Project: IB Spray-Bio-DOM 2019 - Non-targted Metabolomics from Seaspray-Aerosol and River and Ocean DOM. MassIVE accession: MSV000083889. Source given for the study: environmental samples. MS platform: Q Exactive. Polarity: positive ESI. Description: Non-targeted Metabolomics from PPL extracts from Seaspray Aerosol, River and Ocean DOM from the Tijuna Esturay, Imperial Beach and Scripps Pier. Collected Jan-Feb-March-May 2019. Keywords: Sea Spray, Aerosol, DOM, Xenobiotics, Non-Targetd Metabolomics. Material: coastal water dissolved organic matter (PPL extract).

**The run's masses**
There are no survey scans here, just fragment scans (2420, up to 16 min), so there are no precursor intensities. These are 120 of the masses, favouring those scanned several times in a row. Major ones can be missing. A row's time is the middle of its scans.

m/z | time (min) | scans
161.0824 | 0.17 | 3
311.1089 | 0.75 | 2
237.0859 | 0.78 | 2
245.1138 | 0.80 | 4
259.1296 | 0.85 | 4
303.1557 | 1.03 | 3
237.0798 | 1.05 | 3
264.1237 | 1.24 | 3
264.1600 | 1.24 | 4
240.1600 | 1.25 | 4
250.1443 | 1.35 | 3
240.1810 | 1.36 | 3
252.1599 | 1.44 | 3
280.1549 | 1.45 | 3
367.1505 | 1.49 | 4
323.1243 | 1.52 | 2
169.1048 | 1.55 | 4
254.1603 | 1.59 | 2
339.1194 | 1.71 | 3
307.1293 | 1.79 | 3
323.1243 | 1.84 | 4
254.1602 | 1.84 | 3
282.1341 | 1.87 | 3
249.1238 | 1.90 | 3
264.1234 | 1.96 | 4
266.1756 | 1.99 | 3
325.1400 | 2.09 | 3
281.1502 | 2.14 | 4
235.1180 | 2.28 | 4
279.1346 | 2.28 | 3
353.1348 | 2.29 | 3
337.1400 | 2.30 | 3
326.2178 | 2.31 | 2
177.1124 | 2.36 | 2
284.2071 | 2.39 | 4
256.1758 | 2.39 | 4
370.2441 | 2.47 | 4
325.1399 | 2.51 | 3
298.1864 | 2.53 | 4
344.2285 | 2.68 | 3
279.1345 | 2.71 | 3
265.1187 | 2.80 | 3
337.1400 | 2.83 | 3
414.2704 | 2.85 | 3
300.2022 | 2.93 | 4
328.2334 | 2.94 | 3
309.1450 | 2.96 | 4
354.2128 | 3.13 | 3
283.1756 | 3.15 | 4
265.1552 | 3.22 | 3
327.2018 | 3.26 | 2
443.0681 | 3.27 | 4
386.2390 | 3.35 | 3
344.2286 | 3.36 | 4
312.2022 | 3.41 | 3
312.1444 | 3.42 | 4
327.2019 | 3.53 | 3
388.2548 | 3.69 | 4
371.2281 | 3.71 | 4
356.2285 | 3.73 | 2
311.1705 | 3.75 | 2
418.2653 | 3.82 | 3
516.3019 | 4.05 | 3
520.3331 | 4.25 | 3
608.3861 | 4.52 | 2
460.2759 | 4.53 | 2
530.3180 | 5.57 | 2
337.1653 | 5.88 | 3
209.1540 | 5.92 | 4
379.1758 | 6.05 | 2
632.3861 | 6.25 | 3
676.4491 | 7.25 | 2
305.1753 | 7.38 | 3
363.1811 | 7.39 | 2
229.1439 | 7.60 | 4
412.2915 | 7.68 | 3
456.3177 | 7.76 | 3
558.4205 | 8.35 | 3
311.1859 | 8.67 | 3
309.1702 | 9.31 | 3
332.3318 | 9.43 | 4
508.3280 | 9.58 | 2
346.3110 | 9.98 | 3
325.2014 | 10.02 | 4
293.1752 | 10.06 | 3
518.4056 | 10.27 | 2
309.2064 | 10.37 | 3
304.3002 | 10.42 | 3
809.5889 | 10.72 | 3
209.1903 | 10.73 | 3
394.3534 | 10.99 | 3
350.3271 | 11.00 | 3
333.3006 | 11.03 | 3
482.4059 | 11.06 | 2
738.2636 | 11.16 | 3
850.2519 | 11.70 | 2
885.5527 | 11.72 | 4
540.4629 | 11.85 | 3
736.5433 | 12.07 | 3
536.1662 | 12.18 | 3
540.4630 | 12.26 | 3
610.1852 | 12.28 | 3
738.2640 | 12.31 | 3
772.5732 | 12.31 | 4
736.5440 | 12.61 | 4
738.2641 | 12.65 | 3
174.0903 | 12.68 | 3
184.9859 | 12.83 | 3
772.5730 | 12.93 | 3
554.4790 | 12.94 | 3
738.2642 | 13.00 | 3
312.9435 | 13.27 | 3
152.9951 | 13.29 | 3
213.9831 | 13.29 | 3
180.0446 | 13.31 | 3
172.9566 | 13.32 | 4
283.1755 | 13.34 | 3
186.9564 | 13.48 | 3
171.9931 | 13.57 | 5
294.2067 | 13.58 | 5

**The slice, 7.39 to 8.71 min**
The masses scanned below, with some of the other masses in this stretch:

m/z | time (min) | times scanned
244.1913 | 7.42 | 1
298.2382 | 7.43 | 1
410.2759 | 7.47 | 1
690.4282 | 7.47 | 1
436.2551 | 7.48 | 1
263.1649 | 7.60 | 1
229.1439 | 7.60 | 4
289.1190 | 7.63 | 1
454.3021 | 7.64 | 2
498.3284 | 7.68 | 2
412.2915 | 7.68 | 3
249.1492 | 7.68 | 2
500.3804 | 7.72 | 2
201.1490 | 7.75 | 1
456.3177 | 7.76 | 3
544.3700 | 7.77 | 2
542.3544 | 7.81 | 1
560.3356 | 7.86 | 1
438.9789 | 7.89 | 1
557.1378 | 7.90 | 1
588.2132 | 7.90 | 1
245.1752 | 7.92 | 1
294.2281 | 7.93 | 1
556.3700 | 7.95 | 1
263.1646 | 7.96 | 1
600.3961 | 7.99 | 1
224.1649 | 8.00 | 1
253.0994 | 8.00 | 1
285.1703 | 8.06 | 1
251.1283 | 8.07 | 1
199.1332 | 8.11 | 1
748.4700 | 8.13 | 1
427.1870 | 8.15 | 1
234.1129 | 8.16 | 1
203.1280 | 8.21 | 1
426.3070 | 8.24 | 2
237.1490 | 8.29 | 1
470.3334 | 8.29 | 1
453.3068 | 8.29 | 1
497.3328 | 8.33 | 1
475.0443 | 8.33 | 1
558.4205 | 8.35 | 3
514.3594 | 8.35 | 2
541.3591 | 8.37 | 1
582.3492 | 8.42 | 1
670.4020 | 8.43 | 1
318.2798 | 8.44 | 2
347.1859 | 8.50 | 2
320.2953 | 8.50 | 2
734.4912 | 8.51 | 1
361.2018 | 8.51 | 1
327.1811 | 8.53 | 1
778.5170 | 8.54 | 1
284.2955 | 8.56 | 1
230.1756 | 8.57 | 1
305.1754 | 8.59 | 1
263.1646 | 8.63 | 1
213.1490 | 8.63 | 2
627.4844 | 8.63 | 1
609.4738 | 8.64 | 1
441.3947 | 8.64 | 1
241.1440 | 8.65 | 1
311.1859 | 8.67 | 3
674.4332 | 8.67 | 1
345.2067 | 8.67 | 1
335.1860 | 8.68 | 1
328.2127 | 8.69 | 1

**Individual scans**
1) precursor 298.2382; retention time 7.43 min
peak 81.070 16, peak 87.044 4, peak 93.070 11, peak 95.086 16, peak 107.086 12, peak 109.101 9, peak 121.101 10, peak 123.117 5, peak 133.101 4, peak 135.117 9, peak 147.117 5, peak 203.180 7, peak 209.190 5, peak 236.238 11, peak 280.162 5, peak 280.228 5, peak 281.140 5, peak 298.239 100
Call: The ion is C17H32NO3+. Confidence 1.00.
Fragment ions: 81.070 = C6H9+; 87.044 = C4H7O2+; 93.070 = C7H9+; 95.086 = C7H11+; 107.086 = C8H11+; 109.101 = C8H13+; 121.101 = C9H13+; 123.117 = C9H15+; 133.101 = C10H13+; 135.117 = C10H15+; 147.117 = C11H15+; 203.180 = C15H23+; 209.190 = C14H25O+ (C3H7NO2 lost); 236.238 = C16H30N+ (CH2O3 lost); 280.228 = C17H30NO2+ (H2O lost); 298.239 = precursor

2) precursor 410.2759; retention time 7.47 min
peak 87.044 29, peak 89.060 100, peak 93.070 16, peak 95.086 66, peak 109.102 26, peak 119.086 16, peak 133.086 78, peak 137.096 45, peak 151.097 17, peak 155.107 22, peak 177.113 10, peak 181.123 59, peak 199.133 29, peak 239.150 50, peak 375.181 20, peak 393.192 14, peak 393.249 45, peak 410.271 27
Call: Ion C19H40NO8+, likely [M+NH4]+ of C19H36O8; structure open. Confidence 1.00.
Fragment ions: 87.044 = C4H7O2+; 89.060 = C4H9O2+; 93.070 = C7H9+; 95.086 = C7H11+; 109.102 = C8H13+; 119.086 = C9H11+; 133.086 = C6H13O3+; 137.096 = C9H13O+; 151.097 = C6H15O4+; 155.107 = C9H15O2+; 177.113 = C8H17O4+; 181.123 = C11H17O2+; 199.133 = C11H19O3+; 239.150 = C10H23O6+; 393.249 = C19H37O8+ (NH3 lost)

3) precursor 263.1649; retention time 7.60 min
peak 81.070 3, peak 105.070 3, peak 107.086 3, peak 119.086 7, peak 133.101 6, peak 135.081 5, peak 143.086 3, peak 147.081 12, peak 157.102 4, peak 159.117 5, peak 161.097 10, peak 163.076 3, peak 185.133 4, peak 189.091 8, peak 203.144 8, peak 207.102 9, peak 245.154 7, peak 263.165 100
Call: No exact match. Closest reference: artemisinin, CC1CCC2C(C)C(=O)OC3OC4(C)CCC1C32OO4 ([M+H-H2O]+ 265.1434), shifted by -1.9793 (+CH2 -O). That gives C16H23O3+. The scaffold is a hypothesis.
Fragment ions: 81.070 = C6H9+; 105.070 = C8H9+; 107.086 = C8H11+; 119.086 = C9H11+; 133.101 = C10H13+; 135.081 = C9H11O+; 143.086 = C11H11+; 147.081 = C10H11O+; 157.102 = C12H13+; 159.117 = C12H15+; 161.097 = C11H13O+; 185.133 = C14H17+ (C2H6O3 lost); 189.091 = C12H13O2+ (C4H10O lost); 203.144 = C14H19O+ (C2H4O2 lost); 207.102 = C12H15O3+ (C4H8 lost); 245.154 = C16H21O2+ (H2O lost); 263.165 = precursor

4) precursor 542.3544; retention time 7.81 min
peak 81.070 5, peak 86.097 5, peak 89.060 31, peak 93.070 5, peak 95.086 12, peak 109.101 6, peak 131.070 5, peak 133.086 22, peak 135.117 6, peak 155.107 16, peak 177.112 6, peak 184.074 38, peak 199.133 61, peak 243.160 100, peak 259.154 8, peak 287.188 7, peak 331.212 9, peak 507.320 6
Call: By mass alone: 155.107 C9H15O2+, 135.117 C10H15+, 133.086 C6H13O3+, 109.101 C8H13+, 95.086 C7H11+, 93.070 C7H9+, 89.060 C4H9O2+, 81.070 C6H9+.

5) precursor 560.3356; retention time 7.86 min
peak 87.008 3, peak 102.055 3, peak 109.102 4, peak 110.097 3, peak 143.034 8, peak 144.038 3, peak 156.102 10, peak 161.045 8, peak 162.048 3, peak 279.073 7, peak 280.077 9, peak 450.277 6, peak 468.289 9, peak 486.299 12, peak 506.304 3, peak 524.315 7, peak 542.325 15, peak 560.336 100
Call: Ion C28H51NO8P+; neutral C28H50NO8P, RDBE 5; structure open.
Fragment ions: 87.008 = C3H3O3+; 102.055 = C4H8NO2+; 109.102 = C8H13+; 110.097 = C7H12N+; 143.034 = C6H7O4+; 156.102 = C8H14NO2+; 161.045 = C6H9O5+; 450.277 = C25H41NO4P+; 468.289 = C25H43NO5P+ (C3H8O3 lost); 486.299 = C25H45NO6P+ (C3H6O2 lost); 506.304 = C28H45NO5P+ (3 H2O lost); 524.315 = C28H47NO6P+ (2 H2O lost); 542.325 = C28H49NO7P+ (H2O lost); 560.336 = precursor

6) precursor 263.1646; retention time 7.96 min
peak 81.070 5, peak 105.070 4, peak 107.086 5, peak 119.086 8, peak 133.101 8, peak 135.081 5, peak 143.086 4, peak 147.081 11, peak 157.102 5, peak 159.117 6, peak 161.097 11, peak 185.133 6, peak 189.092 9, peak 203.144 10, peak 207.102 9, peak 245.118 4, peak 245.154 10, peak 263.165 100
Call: Level 3: related to the [M+H-H2O]+ ion of artemisinin, CC1CCC2C(C)C(=O)OC3OC4(C)CCC1C32OO4, with +CH2 -O (-1.9793 Da). That gives C16H23O3+. The formula is firmer than the structure.
Fragment ions: 81.070 = C6H9+; 105.070 = C8H9+; 107.086 = C8H11+; 119.086 = C9H11+; 133.101 = C10H13+; 135.081 = C9H11O+; 143.086 = C11H11+; 147.081 = C10H11O+; 157.102 = C12H13+; 159.117 = C12H15+; 161.097 = C11H13O+; 185.133 = C14H17+ (C2H6O3 lost); 189.092 = C12H13O2+ (C4H10O lost); 203.144 = C14H19O+ (C2H4O2 lost); 207.102 = C12H15O3+ (C4H8 lost); 245.154 = C16H21O2+ (H2O lost); 263.165 = precursor

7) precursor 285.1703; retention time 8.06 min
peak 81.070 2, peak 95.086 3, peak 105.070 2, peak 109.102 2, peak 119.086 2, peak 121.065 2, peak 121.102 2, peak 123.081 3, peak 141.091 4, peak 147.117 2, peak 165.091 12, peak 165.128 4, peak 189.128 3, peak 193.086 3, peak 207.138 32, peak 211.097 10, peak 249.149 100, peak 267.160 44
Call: The ion is C15H25O5+. Confidence 1.00.
Fragment ions: 141.091 = C8H13O2+; 165.091 = C10H13O2+; 207.138 = C13H19O2+ (C2H6O3 lost); 211.097 = C11H15O4+ (C4H10O lost); 249.149 = C15H21O3+ (2 H2O lost); 267.160 = C15H23O4+ (H2O lost)

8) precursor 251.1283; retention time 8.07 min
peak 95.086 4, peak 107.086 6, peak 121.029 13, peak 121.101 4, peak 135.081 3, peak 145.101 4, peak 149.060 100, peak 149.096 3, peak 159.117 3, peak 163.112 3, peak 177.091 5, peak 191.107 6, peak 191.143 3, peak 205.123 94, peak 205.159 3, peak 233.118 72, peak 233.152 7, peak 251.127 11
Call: Level 3: related to the [M+H]+ ion of Terrecyclic Acid, C=C1C(=O)CC2C3CCC(C(=O)O)C12CC3(C)C, with +O -CH2 (+1.9793 Da). Formula C14H18O4, [M+H]+. The link is tentative.
Fragment ions: 95.086 = C7H11+; 107.086 = C8H11+; 121.101 = C9H13+; 135.081 = C9H11O+; 145.101 = C11H13+; 149.060 = C9H9O2+; 149.096 = C10H13O+; 159.117 = C12H15+ (C2H4O4 lost); 163.112 = C11H15O+ (C3H4O3 lost); 177.091 = C11H13O2+ (C3H6O2 lost); 191.107 = C12H15O2+ (C2H4O2 lost); 205.123 = C13H17O2+ (CH2O2 lost); 233.118 = C14H17O3+ (H2O lost); 251.127 = precursor

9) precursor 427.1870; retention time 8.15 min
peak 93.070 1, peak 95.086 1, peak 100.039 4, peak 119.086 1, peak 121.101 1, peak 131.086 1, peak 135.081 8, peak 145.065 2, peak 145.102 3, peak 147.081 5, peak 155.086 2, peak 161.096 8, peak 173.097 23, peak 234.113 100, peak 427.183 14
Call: The ion is C23H27N2O6+. Confidence 0.92.
Fragment ions: 135.081 = C9H11O+; 147.081 = C10H11O+; 161.096 = C11H13O+; 173.097 = C12H13O+; 234.113 = C13H16NO3+; 427.183 = precursor

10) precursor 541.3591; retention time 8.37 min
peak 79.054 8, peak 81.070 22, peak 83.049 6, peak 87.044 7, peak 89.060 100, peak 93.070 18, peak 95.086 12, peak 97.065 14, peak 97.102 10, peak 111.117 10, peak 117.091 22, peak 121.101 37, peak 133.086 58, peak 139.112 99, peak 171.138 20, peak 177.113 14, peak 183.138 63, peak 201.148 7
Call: The ion is C26H53O11+. Confidence 0.91.
Fragment ions: 79.054 = C6H7+; 81.070 = C6H9+; 83.049 = C5H7O+; 87.044 = C4H7O2+; 89.060 = C4H9O2+; 93.070 = C7H9+; 95.086 = C7H11+; 97.065 = C6H9O+; 97.102 = C7H13+; 111.117 = C8H15+; 117.091 = C6H13O2+; 121.101 = C9H13+; 133.086 = C6H13O3+; 139.112 = C9H15O+; 171.138 = C10H19O2+; 177.113 = C8H17O4+; 183.138 = C11H19O2+; 201.148 = C11H21O3+

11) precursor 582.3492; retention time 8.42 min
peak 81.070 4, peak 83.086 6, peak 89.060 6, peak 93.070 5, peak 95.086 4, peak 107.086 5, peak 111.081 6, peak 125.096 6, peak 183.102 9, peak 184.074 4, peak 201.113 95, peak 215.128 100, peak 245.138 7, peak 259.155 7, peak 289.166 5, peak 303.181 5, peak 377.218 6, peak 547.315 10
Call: Ion C27H52NO12+, likely [M+NH4]+ of C27H48O12; structure open. Confidence 0.97. Likely class: Carboxylic acids and derivatives.
Fragment ions: 81.070 = C6H9+; 83.086 = C6H11+; 89.060 = C4H9O2+; 93.070 = C7H9+; 95.086 = C7H11+; 107.086 = C8H11+; 111.081 = C7H11O+; 125.096 = C8H13O+; 183.102 = C10H15O3+; 201.113 = C10H17O4+; 215.128 = C11H19O4+; 245.138 = C12H21O5+; 259.155 = C13H23O5+; 289.166 = C14H25O6+; 303.181 = C15H27O6+; 377.218 = C18H33O8+

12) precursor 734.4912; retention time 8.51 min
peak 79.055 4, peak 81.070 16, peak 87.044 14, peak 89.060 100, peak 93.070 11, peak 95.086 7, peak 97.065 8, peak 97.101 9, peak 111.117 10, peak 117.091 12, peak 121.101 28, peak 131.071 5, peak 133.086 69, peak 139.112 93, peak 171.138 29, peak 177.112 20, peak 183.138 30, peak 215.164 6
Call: Ion C34H72NO15+, likely [M+NH4]+ of C34H68O15; structure open. Confidence 0.99. Likely class: Fatty Acyls.
Fragment ions: 81.070 = C6H9+; 87.044 = C4H7O2+; 89.060 = C4H9O2+; 93.070 = C7H9+; 95.086 = C7H11+; 97.065 = C6H9O+; 97.101 = C7H13+; 111.117 = C8H15+; 117.091 = C6H13O2+; 121.101 = C9H13+; 131.071 = C6H11O3+; 133.086 = C6H13O3+; 139.112 = C9H15O+; 171.138 = C10H19O2+; 177.112 = C8H17O4+; 183.138 = C11H19O2+; 215.164 = C12H23O3+

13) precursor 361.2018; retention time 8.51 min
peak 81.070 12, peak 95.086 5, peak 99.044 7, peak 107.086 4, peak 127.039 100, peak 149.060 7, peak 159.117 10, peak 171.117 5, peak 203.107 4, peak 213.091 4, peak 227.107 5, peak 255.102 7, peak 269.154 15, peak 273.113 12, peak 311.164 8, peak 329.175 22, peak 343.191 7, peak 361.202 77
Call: The ion is C21H29O5+. Confidence 1.00.
Fragment ions: 81.070 = C6H9+; 95.086 = C7H11+; 99.044 = C5H7O2+; 107.086 = C8H11+; 127.039 = C6H7O3+; 149.060 = C9H9O2+; 159.117 = C12H15+; 171.117 = C13H15+; 203.107 = C13H15O2+; 213.091 = C14H13O2+; 227.107 = C15H15O2+; 269.154 = C18H21O2+ (C3H8O3 lost); 273.113 = C16H17O4+ (C5H12O lost); 311.164 = C20H23O3+; 329.175 = C20H25O4+ (CH4O lost); 343.191 = C21H27O4+ (H2O lost); 361.202 = precursor

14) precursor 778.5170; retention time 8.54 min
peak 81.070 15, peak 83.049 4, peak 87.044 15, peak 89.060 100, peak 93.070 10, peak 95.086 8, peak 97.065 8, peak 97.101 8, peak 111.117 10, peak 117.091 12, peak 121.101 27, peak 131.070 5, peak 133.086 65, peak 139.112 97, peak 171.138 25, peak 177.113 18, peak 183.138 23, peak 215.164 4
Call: Ion C36H76NO16+, likely [M+NH4]+ of C36H72O16; structure open. Confidence 0.97.
Fragment ions: 81.070 = C6H9+; 83.049 = C5H7O+; 87.044 = C4H7O2+; 89.060 = C4H9O2+; 93.070 = C7H9+; 95.086 = C7H11+; 97.065 = C6H9O+; 97.101 = C7H13+; 111.117 = C8H15+; 117.091 = C6H13O2+; 121.101 = C9H13+; 131.070 = C6H11O3+; 133.086 = C6H13O3+; 139.112 = C9H15O+; 171.138 = C10H19O2+; 177.113 = C8H17O4+; 183.138 = C11H19O2+; 215.164 = C12H23O3+

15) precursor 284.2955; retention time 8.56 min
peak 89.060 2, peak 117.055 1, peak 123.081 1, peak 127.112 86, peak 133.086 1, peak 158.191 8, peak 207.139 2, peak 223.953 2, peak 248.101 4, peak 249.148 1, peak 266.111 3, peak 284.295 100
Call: The ion is C18H38NO+. Confidence 0.99.
Fragment ions: 127.112 = C8H15O+; 158.191 = C10H24N+; 284.295 = precursor

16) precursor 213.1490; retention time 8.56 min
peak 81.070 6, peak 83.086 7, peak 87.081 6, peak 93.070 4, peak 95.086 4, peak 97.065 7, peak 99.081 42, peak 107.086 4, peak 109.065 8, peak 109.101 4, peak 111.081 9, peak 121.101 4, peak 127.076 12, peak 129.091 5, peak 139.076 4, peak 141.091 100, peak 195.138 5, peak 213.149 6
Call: The ion is C12H21O3+. Confidence 1.00.
Fragment ions: 81.070 = C6H9+; 83.086 = C6H11+; 87.081 = C5H11O+; 97.065 = C6H9O+; 99.081 = C6H11O+; 107.086 = C8H11+; 109.065 = C7H9O+; 111.081 = C7H11O+; 121.101 = C9H13+ (C3H8O3 lost); 127.076 = C7H11O2+ (C5H10O lost); 129.091 = C7H13O2+ (C5H8O lost); 139.076 = C8H11O2+ (C4H10O lost); 141.091 = C8H13O2+ (C4H8O lost); 195.138 = C12H19O2+ (H2O lost); 213.149 = precursor

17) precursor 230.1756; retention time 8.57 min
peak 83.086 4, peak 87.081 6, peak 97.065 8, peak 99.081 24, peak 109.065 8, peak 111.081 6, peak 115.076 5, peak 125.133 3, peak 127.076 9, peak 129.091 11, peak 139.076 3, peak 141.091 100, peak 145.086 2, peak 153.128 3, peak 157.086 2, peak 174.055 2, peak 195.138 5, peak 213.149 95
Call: Ion C12H24NO3+, likely [M+NH4]+ of C12H20O3; structure open. Confidence 0.94.
Fragment ions: 83.086 = C6H11+; 87.081 = C5H11O+; 97.065 = C6H9O+; 99.081 = C6H11O+; 109.065 = C7H9O+; 111.081 = C7H11O+; 115.076 = C6H11O2+; 127.076 = C7H11O2+; 129.091 = C7H13O2+; 141.091 = C8H13O2+ (C4H11NO lost); 195.138 = C12H19O2+ (H2O + NH3 lost); 213.149 = C12H21O3+ (NH3 lost)

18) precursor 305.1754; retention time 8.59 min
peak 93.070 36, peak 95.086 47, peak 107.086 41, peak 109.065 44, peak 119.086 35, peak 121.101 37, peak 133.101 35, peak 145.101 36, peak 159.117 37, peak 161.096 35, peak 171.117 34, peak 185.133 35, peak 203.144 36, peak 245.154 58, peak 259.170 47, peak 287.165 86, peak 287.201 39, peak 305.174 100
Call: The ion is C18H25O4+. Confidence 1.00.
Fragment ions: 93.070 = C7H9+; 95.086 = C7H11+; 107.086 = C8H11+; 109.065 = C7H9O+; 119.086 = C9H11+; 121.101 = C9H13+; 133.101 = C10H13+; 145.101 = C11H13+; 159.117 = C12H15+; 161.096 = C11H13O+; 171.117 = C13H15+; 185.133 = C14H17+; 203.144 = C14H19O+; 245.154 = C16H21O2+ (C2H4O2 lost); 259.170 = C17H23O2+ (CH2O2 lost); 287.165 = C18H23O3+ (H2O lost); 305.174 = precursor

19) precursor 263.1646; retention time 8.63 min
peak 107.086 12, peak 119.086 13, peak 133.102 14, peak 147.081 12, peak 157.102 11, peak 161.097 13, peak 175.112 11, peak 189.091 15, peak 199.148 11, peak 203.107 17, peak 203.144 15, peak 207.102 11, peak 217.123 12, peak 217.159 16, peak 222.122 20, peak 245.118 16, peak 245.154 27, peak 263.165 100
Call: The ion is C16H23O3+. Confidence 1.00.
Fragment ions: 107.086 = C8H11+; 119.086 = C9H11+; 133.102 = C10H13+; 147.081 = C10H11O+; 157.102 = C12H13+; 161.097 = C11H13O+; 175.112 = C12H15O+ (C4H8O2 lost); 189.091 = C12H13O2+ (C4H10O lost); 199.148 = C15H19+ (CH2O2 + H2O lost); 203.107 = C13H15O2+ (C3H8O lost); 203.144 = C14H19O+ (C2H4O2 lost); 207.102 = C12H15O3+ (C4H8 lost); 217.123 = C14H17O2+ (C2H6O lost); 217.159 = C15H21O+ (CH2O2 lost); 245.154 = C16H21O2+ (H2O lost); 263.165 = precursor
Candidates for C16H24O4 [M+H-H2O]+, with the chance of each: CC1CCCC=CC2CC(O)CC2C(O)C=CC(=O)O1 (0.45); something else (0.55)

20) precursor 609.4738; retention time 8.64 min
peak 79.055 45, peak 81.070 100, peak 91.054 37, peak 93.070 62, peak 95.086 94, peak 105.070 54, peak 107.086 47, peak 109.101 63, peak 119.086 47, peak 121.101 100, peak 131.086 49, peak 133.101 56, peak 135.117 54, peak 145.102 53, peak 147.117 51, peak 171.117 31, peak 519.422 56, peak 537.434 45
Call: Best ion formula, uncertain: C36H65O7+. Confidence 0.55.
Fragment ions: 79.055 = C6H7+; 81.070 = C6H9+; 91.054 = C7H7+; 93.070 = C7H9+; 95.086 = C7H11+; 105.070 = C8H9+; 107.086 = C8H11+; 109.101 = C8H13+; 119.086 = C9H11+; 121.101 = C9H13+; 131.086 = C10H11+; 133.101 = C10H13+; 135.117 = C10H15+; 145.102 = C11H13+; 147.117 = C11H15+; 171.117 = C13H15+; 519.422 = C36H55O2+

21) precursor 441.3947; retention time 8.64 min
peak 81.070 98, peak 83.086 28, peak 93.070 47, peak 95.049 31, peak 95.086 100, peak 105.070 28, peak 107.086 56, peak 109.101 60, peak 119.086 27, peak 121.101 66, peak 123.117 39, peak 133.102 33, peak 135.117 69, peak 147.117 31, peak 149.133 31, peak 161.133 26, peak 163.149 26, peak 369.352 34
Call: Ion C27H53O4+, likely [M+H]+ of C27H52O4; structure open. Confidence 0.97.
Fragment ions: 81.070 = C6H9+; 83.086 = C6H11+; 93.070 = C7H9+; 95.049 = C6H7O+; 95.086 = C7H11+; 105.070 = C8H9+; 107.086 = C8H11+; 109.101 = C8H13+; 119.086 = C9H11+; 121.101 = C9H13+; 123.117 = C9H15+; 133.102 = C10H13+; 135.117 = C10H15+; 147.117 = C11H15+; 149.133 = C11H17+; 161.133 = C12H17+; 163.149 = C12H19+; 369.352 = C27H45+

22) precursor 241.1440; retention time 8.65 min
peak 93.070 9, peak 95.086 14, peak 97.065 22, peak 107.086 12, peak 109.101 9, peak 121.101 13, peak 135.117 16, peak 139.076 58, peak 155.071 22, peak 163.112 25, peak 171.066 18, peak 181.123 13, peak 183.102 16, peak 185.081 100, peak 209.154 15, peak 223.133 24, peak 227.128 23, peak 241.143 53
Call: Ion C13H21O4+, likely [M+H]+ of C13H20O4; structure open. Confidence 0.89.
Fragment ions: 93.070 = C7H9+; 95.086 = C7H11+; 97.065 = C6H9O+; 107.086 = C8H11+; 109.101 = C8H13+; 121.101 = C9H13+; 135.117 = C10H15+; 139.076 = C8H11O2+; 155.071 = C8H11O3+ (C5H10O lost); 163.112 = C11H15O+ (C2H6O3 lost); 171.066 = C8H11O4+ (C5H10 lost); 181.123 = C11H17O2+ (C2H4O2 lost); 183.102 = C10H15O3+ (C3H6O lost); 185.081 = C9H13O4+ (C4H8 lost); 223.133 = C13H19O3+ (H2O lost); 227.128 = C12H19O4+ (CH2 lost); 241.143 = precursor

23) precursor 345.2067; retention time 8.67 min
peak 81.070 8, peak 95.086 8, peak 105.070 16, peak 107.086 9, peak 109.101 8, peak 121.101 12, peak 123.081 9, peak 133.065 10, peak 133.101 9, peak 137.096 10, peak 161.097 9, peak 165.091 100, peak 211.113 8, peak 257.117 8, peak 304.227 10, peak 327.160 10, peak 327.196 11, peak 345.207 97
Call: The ion is C21H29O4+. Confidence 1.00.
Fragment ions: 81.070 = C6H9+; 95.086 = C7H11+; 105.070 = C8H9+; 107.086 = C8H11+; 109.101 = C8H13+; 121.101 = C9H13+; 123.081 = C8H11O+; 133.065 = C9H9O+; 133.101 = C10H13+; 137.096 = C9H13O+; 161.097 = C11H13O+; 165.091 = C10H13O2+; 211.113 = C15H15O+; 257.117 = C16H17O3+ (C5H12O lost); 327.196 = C21H27O3+ (H2O lost); 345.207 = precursor

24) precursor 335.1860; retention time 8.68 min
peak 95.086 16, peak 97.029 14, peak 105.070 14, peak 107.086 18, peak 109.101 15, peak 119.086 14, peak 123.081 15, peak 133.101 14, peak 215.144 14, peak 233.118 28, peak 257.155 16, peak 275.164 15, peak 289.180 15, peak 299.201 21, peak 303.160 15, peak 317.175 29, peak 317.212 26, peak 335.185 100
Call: The ion is C19H27O5+. Confidence 1.00.
Fragment ions: 95.086 = C7H11+; 97.029 = C5H5O2+; 105.070 = C8H9+; 107.086 = C8H11+; 109.101 = C8H13+; 119.086 = C9H11+; 123.081 = C8H11O+; 133.101 = C10H13+; 215.144 = C15H19O+; 233.118 = C14H17O3+; 257.155 = C17H21O2+ (C2H6O3 lost); 275.164 = C17H23O3+ (C2H4O2 lost); 289.180 = C18H25O3+ (CH2O2 lost); 303.160 = C18H23O4+ (CH4O lost); 317.175 = C19H25O4+ (H2O lost); 335.185 = precursor

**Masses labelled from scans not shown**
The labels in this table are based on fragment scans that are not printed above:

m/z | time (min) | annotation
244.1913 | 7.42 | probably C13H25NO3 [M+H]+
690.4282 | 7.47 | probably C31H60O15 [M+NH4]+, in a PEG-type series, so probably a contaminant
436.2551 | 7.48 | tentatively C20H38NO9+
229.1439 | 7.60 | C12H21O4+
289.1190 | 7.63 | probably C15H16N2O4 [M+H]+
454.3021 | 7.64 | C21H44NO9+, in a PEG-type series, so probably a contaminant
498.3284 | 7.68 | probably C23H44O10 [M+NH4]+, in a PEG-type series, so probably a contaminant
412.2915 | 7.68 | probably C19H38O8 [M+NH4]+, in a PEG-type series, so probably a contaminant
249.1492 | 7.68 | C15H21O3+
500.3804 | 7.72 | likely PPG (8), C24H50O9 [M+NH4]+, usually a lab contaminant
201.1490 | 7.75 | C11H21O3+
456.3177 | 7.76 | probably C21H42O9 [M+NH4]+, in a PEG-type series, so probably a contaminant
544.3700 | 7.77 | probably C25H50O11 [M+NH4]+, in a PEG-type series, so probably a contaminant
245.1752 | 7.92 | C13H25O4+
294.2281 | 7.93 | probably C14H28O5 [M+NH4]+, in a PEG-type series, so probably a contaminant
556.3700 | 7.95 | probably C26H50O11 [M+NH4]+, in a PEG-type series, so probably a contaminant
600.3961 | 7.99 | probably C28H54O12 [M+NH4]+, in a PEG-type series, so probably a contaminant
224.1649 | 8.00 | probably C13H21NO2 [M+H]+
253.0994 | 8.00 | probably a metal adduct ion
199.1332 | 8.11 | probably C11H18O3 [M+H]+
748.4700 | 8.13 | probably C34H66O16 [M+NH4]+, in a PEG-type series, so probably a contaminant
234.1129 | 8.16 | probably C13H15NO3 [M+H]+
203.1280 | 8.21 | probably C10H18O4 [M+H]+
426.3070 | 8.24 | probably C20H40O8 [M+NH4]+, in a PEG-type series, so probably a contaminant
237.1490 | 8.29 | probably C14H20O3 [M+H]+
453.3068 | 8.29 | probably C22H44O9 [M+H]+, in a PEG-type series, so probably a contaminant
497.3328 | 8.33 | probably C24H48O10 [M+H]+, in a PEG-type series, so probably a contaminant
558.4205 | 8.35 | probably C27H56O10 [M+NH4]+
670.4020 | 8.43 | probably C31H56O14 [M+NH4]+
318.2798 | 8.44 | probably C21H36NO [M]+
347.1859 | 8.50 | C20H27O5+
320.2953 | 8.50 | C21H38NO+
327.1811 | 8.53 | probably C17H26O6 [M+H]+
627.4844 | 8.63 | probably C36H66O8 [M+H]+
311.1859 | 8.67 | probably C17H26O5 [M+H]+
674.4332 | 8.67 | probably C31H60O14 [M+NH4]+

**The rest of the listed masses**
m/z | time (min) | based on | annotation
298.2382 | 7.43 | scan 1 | C17H32NO3+
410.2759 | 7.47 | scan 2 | probably C19H36O8 [M+NH4]+, in a PEG-type series, so probably a contaminant
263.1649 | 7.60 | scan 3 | C16H23O3+
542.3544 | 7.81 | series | likely a PEG-type polymer or detergent, in a series 44.026 Da apart in neutral mass
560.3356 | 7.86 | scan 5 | C28H51NO8P+
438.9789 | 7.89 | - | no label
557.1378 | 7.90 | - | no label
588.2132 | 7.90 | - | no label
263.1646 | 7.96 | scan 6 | C16H23O3+
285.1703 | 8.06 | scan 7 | C15H25O5+
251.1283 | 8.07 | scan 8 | probably C14H18O4 [M+H]+
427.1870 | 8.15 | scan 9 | C23H27N2O6+
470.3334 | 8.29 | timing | probably [M+NH4]+ of the molecule that gives 453.3068 (C22H44O9), in a PEG-type series, so probably a contaminant
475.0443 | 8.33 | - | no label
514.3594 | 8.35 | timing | probably [M+NH4]+ of the molecule that gives 497.3328 (C24H48O10), in a PEG-type series, so probably a contaminant
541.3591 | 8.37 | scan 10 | C26H53O11+, in a PEG-type series, so probably a contaminant
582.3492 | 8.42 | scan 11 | probably C27H48O12 [M+NH4]+
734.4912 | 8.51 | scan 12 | probably C34H68O15 [M+NH4]+, in a PEG-type series, so probably a contaminant
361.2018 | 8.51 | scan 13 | C21H29O5+
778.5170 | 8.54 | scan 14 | probably C36H72O16 [M+NH4]+, in a PEG-type series, so probably a contaminant
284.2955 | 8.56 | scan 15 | C18H38NO+
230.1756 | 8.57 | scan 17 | probably C12H20O3 [M+NH4]+
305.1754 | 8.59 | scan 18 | C18H25O4+
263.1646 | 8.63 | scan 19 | C16H23O3+
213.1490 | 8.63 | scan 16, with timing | probably [M+H]+ of the molecule that gives 230.1756 (C12H20O3)
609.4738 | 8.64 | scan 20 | tentatively C36H65O7+
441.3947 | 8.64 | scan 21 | probably C27H52O4 [M+H]+
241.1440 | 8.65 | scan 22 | probably C13H20O4 [M+H]+
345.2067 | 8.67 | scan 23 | C21H29O4+
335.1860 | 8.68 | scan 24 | C19H27O5+
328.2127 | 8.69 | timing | probably [M+NH4]+ of the molecule that gives 311.1859 (C17H26O5)

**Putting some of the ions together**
- At 8.29 min, 2 masses probably come from one molecule, C22H44O9, in a PEG-type series, so probably a contaminant: 453.3068 [M+H]+ and 470.3334 [M+NH4]+.
- At 8.33 min, 2 masses probably come from one molecule, C24H48O10, in a PEG-type series, so probably a contaminant: 497.3328 [M+H]+ and 514.3594 [M+NH4]+.
- At 8.57 min, 2 masses probably come from one molecule, C12H20O3: 230.1756 [M+NH4]+ and 213.1490 [M+H]+.
- At 8.67 min, 2 masses probably come from one molecule, C17H26O5: 311.1859 [M+H]+ and 328.2127 [M+NH4]+.